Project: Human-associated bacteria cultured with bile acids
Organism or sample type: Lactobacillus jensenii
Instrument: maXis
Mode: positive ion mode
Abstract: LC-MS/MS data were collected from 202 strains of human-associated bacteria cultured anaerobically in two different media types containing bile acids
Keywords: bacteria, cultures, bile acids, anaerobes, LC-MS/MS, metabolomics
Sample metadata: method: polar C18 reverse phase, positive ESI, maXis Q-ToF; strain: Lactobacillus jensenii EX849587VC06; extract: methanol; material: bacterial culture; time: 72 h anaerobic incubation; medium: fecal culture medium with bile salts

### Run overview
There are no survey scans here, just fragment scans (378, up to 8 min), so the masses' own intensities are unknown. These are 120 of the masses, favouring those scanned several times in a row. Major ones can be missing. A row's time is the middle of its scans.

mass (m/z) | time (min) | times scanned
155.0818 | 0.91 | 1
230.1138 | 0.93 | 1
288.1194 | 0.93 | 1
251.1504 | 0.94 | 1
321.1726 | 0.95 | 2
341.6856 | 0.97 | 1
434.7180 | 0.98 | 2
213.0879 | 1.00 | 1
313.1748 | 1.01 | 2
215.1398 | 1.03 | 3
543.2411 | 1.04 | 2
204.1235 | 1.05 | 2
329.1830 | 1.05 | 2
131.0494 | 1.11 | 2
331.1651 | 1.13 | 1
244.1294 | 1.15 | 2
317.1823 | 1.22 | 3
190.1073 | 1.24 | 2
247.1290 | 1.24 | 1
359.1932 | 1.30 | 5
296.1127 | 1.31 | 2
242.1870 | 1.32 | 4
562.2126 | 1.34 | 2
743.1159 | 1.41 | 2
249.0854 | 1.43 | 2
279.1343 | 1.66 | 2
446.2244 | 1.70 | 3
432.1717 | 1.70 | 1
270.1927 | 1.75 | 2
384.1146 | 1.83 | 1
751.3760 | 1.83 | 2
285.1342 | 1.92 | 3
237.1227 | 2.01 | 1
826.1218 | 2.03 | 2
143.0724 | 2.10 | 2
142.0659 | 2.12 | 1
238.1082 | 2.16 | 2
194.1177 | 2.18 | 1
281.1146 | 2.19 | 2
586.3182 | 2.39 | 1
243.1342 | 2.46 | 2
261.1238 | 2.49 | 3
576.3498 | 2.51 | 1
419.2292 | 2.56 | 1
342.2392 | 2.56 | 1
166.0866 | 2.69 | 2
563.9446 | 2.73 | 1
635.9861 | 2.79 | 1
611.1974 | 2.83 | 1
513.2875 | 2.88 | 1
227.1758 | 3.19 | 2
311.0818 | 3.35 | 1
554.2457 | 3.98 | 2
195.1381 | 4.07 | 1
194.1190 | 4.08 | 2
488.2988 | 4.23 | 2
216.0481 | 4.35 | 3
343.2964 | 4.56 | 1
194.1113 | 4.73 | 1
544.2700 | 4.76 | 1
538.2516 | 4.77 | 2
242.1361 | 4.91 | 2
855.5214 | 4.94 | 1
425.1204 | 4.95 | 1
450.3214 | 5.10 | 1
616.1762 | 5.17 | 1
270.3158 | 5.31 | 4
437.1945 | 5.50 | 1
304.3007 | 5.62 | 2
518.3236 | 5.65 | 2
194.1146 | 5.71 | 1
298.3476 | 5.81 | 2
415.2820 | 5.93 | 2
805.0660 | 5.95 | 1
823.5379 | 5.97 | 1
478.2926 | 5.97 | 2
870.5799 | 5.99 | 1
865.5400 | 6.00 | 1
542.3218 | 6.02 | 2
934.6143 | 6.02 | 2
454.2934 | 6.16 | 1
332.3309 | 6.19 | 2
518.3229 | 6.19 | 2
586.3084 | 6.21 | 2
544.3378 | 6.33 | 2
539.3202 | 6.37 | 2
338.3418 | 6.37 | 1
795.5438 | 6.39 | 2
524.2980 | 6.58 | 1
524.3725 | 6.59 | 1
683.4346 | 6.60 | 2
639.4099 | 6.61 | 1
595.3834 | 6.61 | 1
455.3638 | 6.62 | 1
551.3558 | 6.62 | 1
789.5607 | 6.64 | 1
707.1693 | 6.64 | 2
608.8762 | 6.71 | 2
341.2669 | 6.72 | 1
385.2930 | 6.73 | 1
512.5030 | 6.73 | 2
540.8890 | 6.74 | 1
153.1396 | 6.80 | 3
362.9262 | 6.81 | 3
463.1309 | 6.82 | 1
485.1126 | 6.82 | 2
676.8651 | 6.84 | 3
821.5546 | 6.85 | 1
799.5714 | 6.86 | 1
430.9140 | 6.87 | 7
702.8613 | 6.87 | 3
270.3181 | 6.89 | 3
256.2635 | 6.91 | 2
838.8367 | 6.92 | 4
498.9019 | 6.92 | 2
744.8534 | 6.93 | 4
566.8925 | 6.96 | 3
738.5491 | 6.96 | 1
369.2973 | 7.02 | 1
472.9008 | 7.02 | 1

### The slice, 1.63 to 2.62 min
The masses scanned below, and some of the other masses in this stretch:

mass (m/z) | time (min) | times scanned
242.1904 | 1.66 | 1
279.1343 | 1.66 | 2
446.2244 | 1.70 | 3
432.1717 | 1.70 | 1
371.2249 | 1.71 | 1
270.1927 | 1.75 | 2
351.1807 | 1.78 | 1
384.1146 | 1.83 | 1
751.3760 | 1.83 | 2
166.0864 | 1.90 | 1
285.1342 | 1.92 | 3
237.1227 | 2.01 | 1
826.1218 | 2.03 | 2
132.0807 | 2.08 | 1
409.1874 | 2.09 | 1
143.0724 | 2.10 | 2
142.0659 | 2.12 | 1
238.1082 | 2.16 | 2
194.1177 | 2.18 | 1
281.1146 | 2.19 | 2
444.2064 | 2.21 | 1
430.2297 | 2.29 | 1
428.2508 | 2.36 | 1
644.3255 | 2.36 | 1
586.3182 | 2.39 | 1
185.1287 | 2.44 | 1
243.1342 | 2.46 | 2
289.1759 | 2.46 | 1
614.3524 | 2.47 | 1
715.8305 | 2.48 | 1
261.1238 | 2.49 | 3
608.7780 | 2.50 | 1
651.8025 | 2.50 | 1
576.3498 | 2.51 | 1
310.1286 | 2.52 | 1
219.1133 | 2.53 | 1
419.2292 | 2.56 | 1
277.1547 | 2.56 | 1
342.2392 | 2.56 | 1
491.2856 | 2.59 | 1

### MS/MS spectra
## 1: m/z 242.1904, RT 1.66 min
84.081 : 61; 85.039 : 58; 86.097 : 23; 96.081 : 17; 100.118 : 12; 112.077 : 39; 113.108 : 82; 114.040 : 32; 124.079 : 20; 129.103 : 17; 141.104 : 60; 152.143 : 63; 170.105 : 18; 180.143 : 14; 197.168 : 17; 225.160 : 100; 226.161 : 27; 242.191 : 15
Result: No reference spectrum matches. Formula: undetermined. Fragments with one fitting formula: 96.081 C6H10N+, 86.097 C5H12N+, 84.081 C5H10N+.

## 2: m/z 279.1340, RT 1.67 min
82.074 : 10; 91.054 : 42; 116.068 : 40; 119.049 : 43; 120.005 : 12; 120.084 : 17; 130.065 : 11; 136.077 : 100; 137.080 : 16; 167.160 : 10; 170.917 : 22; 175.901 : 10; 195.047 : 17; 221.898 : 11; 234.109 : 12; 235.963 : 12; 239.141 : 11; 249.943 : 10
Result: C14H19N2O4+; most likely C14H18N2O4 as [M+H]+. No structure assigned.

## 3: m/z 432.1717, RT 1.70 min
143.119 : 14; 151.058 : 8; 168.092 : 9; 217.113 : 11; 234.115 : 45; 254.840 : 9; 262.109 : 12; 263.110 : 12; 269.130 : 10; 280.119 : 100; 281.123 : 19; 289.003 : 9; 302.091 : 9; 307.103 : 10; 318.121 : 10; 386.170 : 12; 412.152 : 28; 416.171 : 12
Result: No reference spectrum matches. Formula: undetermined. Fragments with one fitting formula: 143.119 C7H15N2O+.

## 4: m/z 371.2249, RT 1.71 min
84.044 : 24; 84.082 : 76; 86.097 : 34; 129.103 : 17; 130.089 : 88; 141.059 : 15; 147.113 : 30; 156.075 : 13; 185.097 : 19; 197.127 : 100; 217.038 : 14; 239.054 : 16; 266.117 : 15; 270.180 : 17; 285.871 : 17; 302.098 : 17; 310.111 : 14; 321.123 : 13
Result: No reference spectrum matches. Formula: undetermined. Fragments with one fitting formula: 147.113 C6H15N2O2+, 129.103 C6H13N2O+, 86.097 C5H12N+, 84.082 C5H10N+.

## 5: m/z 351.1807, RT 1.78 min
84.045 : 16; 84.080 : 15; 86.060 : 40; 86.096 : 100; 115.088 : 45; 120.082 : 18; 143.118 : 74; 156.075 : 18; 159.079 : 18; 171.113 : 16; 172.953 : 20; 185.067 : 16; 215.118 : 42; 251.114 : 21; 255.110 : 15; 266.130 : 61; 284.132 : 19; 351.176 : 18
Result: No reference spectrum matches. Formula: undetermined. Fragments with one fitting formula: 86.096 C5H12N+, 86.060 C4H8NO+, 84.080 C5H10N+, 84.045 C4H6NO+.

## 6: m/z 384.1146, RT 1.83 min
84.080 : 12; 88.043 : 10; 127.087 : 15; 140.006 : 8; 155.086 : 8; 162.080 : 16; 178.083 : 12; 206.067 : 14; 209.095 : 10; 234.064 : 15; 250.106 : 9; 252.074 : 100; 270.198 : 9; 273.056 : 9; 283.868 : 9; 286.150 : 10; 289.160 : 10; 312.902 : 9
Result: [M+H]+ of C14H17N5O8; a weak lead is S-N6-succinyladenosine, O=C(O)CC(Nc1ncnc2c1ncn2C1OC(CO)C(O)C1O)C(=O)O or something close to it. (p = 0.66).
Ranked candidates for C14H17N5O8 [M+H]+: S-N6-succinyladenosine, O=C(O)CC(Nc1ncnc2c1ncn2C1OC(CO)C(O)C1O)C(=O)O: 0.47 | Nc1nc2c(c(=O)[nH]1)n(CC=CC(=O)O)c(=O)n2C1OC(CO)C(O)C1O: 0.18 | other: 0.35

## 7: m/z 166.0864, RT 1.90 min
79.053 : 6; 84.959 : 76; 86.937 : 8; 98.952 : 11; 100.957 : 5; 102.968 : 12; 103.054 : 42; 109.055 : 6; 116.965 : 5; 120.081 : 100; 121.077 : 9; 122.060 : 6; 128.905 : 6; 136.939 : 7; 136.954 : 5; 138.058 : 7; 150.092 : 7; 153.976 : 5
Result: Likely Phenylalanine, NC(Cc1ccccc1)C(=O)O (C9H11NO2, [M+H]+). This scan alone may not settle the call. (p = 0.72).
Ranked candidates for C9H11NO2 [M+H]+: Phenylalanine, NC(Cc1ccccc1)C(=O)O: 0.72 | other: 0.28

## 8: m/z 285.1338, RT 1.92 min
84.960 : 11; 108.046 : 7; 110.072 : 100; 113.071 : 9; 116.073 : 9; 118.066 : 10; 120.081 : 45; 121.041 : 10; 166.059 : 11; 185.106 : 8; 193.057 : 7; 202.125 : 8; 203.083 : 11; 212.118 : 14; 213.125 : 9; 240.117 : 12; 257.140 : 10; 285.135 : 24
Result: C15H17N4O2+; most likely C15H16N4O2 as [M+H]+. No structure assigned. This scan alone may not settle the call. (p = 0.74).
Ranked candidates for C15H16N4O2 [M+H]+: CYCLO(-HIS-PHE), O=C1NC(Cc2cnc[nH]2)C(=O)NC1Cc1ccccc1: 0.32 | other: 0.68

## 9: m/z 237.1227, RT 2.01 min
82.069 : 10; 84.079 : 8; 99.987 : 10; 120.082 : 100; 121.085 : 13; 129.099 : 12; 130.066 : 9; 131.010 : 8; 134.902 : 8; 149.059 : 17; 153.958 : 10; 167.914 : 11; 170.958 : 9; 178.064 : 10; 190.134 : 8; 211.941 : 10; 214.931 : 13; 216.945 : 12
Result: C12H17N2O3+; most likely C12H16N2O3 as [M+H]+. No structure assigned. (p = 0.76) Class: Carboxylic acids and derivatives.

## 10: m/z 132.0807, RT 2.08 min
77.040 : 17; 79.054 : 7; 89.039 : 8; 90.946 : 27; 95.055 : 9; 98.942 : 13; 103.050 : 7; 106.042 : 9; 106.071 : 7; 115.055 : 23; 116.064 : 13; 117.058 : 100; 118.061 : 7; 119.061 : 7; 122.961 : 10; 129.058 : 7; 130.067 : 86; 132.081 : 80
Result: The ion is C9H10N+. This scan alone may not settle the call.

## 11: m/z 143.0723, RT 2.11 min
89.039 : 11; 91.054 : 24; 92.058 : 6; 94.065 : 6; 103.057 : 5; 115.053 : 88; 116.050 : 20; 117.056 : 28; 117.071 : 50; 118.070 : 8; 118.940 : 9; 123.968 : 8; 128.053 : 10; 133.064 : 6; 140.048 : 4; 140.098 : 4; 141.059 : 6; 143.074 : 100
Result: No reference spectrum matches. Formula: undetermined. Fragments with one fitting formula: 117.056 C5H9O3+, 116.050 C8H6N+, 94.065 C6H8N+, 91.054 C7H7+, 89.039 C7H5+.

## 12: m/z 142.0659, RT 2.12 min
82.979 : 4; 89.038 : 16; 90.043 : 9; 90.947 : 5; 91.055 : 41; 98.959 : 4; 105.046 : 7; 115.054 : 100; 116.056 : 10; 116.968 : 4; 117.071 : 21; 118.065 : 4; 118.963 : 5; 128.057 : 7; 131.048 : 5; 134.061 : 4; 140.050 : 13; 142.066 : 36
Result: Best ion formula, uncertain: C10H8N+. This scan alone may not settle the call. (p = 0.87)

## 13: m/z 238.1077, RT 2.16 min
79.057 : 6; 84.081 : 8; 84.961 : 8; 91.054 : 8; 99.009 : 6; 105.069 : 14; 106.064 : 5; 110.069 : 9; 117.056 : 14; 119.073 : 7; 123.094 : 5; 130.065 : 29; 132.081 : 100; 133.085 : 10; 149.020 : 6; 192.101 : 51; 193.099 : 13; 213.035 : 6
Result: C12H16NO4+; most likely C12H15NO4 as [M+H]+. No structure assigned. (p = 0.93). Class: Carboxylic acids and derivatives. This scan alone may not settle the call.
Ranked candidates for C12H15NO4 [M+H]+: 2-[(2-methoxyacetyl)amino]-3-phenylpropanoic acid, COCC(=O)NC(Cc1ccccc1)C(=O)O: 0.12 | N-lactoyl-phenylalanine, CC(O)C(=O)NC(Cc1ccccc1)C(=O)O: 0.05 | other: 0.83

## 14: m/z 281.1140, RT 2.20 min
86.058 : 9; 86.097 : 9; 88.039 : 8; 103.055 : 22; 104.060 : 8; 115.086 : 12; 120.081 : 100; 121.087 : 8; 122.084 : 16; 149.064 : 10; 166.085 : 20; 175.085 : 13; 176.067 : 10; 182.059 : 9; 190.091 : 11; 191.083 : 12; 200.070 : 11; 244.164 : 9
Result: [M+H]+ of C13H16N2O5; a weak lead is Asp-Phe, NC(CC(=O)O)C(=O)NC(Cc1ccccc1)C(=O)O or something close to it. (p = 0.58) Class: Carboxylic acids and derivatives.

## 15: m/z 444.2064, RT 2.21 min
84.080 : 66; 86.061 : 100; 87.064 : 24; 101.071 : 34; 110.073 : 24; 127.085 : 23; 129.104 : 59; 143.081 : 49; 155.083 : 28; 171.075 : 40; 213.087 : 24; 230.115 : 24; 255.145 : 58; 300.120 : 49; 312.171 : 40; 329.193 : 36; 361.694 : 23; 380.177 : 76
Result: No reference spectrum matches. Formula: undetermined. Fragments with one fitting formula: 101.071 C4H9N2O+, 84.080 C5H10N+.

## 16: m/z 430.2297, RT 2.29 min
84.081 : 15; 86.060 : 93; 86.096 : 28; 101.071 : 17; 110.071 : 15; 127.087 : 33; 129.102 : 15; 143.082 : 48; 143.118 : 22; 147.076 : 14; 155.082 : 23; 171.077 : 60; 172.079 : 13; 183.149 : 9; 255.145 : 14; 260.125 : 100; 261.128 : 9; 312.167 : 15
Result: Best ion formula, uncertain: C18H32N5O7+. (p = 0.58)

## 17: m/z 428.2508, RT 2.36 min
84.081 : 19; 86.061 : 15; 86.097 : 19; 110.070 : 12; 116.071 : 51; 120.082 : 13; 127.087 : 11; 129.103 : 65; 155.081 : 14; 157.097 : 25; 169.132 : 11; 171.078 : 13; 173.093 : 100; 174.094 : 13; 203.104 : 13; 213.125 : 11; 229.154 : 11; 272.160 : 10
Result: C19H34N5O6+; most likely C19H33N5O6 as [M+H]+. No structure assigned. (p = 0.79).
Ranked candidates for C19H33N5O6 [M+H]+: CC(C)C(NC(=O)CN)C(=O)NC(C(=O)NCC(=O)N1CCCC1C(=O)O)C(C)C (in silico): 0.10 | other: 0.90

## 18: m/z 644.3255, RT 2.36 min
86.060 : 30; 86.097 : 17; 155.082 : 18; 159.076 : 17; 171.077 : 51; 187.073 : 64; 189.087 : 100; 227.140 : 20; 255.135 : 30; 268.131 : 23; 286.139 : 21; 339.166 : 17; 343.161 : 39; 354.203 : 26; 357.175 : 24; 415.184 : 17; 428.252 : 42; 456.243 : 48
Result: C27H46N7O11+; most likely C27H45N7O11 as [M+H]+. No structure assigned. (p = 0.77)

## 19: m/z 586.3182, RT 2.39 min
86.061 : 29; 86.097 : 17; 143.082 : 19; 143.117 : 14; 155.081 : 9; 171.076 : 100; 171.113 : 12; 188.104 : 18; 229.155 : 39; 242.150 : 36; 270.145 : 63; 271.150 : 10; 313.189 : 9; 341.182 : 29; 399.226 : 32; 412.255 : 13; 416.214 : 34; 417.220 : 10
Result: C25H44N7O9+; most likely C25H43N7O9 as [M+H]+. No structure assigned. (p = 0.81)

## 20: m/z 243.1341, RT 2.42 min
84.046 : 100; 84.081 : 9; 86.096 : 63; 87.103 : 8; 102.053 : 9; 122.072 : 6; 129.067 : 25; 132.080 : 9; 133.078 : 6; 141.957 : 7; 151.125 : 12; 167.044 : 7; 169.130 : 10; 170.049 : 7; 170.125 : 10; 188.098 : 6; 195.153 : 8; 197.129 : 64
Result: C11H19N2O4+; most likely C11H18N2O4 as [M+H]+. No structure assigned.

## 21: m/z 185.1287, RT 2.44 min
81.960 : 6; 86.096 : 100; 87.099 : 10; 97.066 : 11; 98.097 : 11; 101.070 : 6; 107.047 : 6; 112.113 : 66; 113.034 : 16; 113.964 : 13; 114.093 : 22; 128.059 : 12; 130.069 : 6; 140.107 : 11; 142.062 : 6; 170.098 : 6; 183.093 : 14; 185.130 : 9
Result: C9H17N2O2+; most likely C9H16N2O2 as [M+H]+. No structure assigned. (p = 0.75). Class: Carboxylic acids and derivatives.
Ranked candidates for C9H16N2O2 [M+H]+: 3-methyl-6-(2-methylpropyl)piperazine-2,5-dione, CC(C)CC1NC(=O)C(C)NC1=O: 0.20 | 3-[(2S)-Butan-2-yl]-6-methylpiperazine-2,5-dione, CCC(C)C1NC(=O)C(C)NC1=O: 0.09 | other: 0.71

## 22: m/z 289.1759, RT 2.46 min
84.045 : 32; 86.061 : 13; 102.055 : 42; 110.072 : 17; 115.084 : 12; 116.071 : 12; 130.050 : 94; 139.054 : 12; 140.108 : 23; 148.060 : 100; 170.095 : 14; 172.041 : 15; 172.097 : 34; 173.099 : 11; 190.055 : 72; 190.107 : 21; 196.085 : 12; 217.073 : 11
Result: [M+H]+ of C13H24N2O5; a weak lead is 2-(8-aminooctanoylamino)pentanedioic acid, NCCCCCCCC(=O)NC(CCC(=O)O)C(=O)O or something close to it. (p = 0.50). Class: Carboxylic acids and derivatives.
Ranked candidates for C13H24N2O5 [M+H]+: 2-(8-aminooctanoylamino)pentanedioic acid, NCCCCCCCC(=O)NC(CCC(=O)O)C(=O)O: 0.34 | 2-(heptan-2-ylcarbamoylamino)pentanedioic acid, CCCCCC(C)NC(=O)NC(CCC(=O)O)C(=O)O: 0.05 | other: 0.61

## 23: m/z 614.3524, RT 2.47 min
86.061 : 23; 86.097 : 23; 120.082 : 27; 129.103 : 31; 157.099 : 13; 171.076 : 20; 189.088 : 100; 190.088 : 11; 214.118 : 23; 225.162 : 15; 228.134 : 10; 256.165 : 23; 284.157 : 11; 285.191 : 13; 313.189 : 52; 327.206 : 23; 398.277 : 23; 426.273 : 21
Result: C27H48N7O9+; most likely C27H47N7O9 as [M+H]+. No structure assigned. (p = 0.85)

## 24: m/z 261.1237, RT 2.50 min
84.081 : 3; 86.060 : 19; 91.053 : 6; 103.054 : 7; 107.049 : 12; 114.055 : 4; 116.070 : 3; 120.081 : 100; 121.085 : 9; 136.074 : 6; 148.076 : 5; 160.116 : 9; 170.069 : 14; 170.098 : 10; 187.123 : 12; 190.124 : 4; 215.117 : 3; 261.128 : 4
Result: C14H17N2O3+; most likely C14H16N2O3 as [M+H]+. No structure assigned. This scan alone may not settle the call. (p = 0.73)

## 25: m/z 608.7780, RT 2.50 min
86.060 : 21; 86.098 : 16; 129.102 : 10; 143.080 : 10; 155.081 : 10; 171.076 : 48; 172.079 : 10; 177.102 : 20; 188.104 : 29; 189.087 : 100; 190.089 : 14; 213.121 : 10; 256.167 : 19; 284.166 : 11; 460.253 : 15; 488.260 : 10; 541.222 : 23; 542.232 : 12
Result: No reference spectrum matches. Formula: undetermined. Fragments with one fitting formula: 171.076 C7H11N2O3+, 86.060 C4H8NO+.

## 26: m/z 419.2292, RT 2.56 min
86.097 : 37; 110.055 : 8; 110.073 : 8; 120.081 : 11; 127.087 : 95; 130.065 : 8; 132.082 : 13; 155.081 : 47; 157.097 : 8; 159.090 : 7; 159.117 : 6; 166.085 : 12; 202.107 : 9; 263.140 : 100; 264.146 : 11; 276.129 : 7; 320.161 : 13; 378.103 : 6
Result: C21H31N4O5+; most likely C21H30N4O5 as [M+H]+. No structure assigned. (p = 0.77)

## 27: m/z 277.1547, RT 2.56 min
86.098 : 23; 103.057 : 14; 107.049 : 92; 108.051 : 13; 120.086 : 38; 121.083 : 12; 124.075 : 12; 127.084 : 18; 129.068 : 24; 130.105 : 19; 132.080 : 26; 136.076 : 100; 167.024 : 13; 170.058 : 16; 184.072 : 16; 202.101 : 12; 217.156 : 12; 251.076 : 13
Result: C15H21N2O3+; most likely C15H20N2O3 as [M+H]+. No structure assigned.

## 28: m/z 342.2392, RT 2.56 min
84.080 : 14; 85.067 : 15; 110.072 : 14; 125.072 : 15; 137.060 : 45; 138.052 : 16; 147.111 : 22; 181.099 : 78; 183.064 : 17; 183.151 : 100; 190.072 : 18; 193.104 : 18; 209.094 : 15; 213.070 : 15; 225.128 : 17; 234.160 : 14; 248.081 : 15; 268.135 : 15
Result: The ion is C17H32N3O4+. This scan alone may not settle the call.

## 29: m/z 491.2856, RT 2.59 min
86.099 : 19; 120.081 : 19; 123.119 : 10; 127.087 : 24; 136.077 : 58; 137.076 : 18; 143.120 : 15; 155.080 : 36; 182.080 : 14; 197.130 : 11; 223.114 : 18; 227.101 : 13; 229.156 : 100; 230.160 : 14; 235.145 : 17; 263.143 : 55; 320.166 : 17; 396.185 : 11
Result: Best ion formula, uncertain: C25H39N4O6+. (p = 0.78).
Ranked candidates for C25H38N4O6 [M+H]+: tyrosyl-l-valyl-l-prolyl-l-leucine, CC(C)CC(NC(=O)C1CCCN1C(=O)C(NC(=O)C(N)Cc1ccc(O)cc1)C(C)C)C(=O)O: 0.34 | CCC(C)C(NC(=O)C1CCCN1C(=O)C(Cc1ccc(O)cc1)NC(=O)C(N)C(C)C)C(=O)O (in silico): 0.03 | CCC(C)C(NC(=O)C1CCCN1C(=O)C(NC(=O)C(N)Cc1ccc(O)cc1)C(C)C)C(=O)O (in silico): 0.03 | other: 0.60

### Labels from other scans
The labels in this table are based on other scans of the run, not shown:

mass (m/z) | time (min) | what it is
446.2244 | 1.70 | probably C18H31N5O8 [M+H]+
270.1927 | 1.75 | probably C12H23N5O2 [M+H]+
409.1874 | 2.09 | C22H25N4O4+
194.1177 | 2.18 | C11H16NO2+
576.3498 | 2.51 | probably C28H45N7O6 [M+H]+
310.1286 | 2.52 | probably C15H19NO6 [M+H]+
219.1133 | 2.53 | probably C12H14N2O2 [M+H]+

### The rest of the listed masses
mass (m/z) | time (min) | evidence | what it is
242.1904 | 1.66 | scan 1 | not assigned
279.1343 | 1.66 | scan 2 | probably C14H18N2O4 [M+H]+
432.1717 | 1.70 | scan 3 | not assigned
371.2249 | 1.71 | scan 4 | not assigned
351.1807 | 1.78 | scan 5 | not assigned
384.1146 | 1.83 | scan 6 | tentatively S-N6-succinyladenosine or an isomer, C14H17N5O8 [M+H]+
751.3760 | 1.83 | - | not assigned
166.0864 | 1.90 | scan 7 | likely Phenylalanine, C9H11NO2 [M+H]+
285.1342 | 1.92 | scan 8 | probably C15H16N4O2 [M+H]+
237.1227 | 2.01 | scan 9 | probably C12H16N2O3 [M+H]+
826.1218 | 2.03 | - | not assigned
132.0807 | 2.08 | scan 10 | probably C9H10N+
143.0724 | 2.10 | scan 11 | not assigned
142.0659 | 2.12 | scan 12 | tentatively C10H8N+
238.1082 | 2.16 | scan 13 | probably C12H15NO4 [M+H]+
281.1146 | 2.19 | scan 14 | tentatively Asp-Phe or an isomer, C13H16N2O5 [M+H]+
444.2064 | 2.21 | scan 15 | not assigned
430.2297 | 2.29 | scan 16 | tentatively C18H32N5O7+
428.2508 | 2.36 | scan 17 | probably C19H33N5O6 [M+H]+
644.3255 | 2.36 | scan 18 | probably C27H45N7O11 [M+H]+
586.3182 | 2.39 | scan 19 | probably C25H43N7O9 [M+H]+
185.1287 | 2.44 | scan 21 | probably C9H16N2O2 [M+H]+
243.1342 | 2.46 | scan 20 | probably C11H18N2O4 [M+H]+
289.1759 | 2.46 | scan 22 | tentatively 2-(8-aminooctanoylamino)pentanedioic acid or an isomer, C13H24N2O5 [M+H]+
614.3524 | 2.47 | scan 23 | probably C27H47N7O9 [M+H]+
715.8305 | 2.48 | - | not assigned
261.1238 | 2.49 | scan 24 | probably C14H16N2O3 [M+H]+
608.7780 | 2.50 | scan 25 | not assigned
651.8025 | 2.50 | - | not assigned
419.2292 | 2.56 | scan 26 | probably C21H30N4O5 [M+H]+
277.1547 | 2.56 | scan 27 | probably C15H20N2O3 [M+H]+
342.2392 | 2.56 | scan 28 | probably C17H32N3O4+
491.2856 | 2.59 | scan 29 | tentatively C25H39N4O6+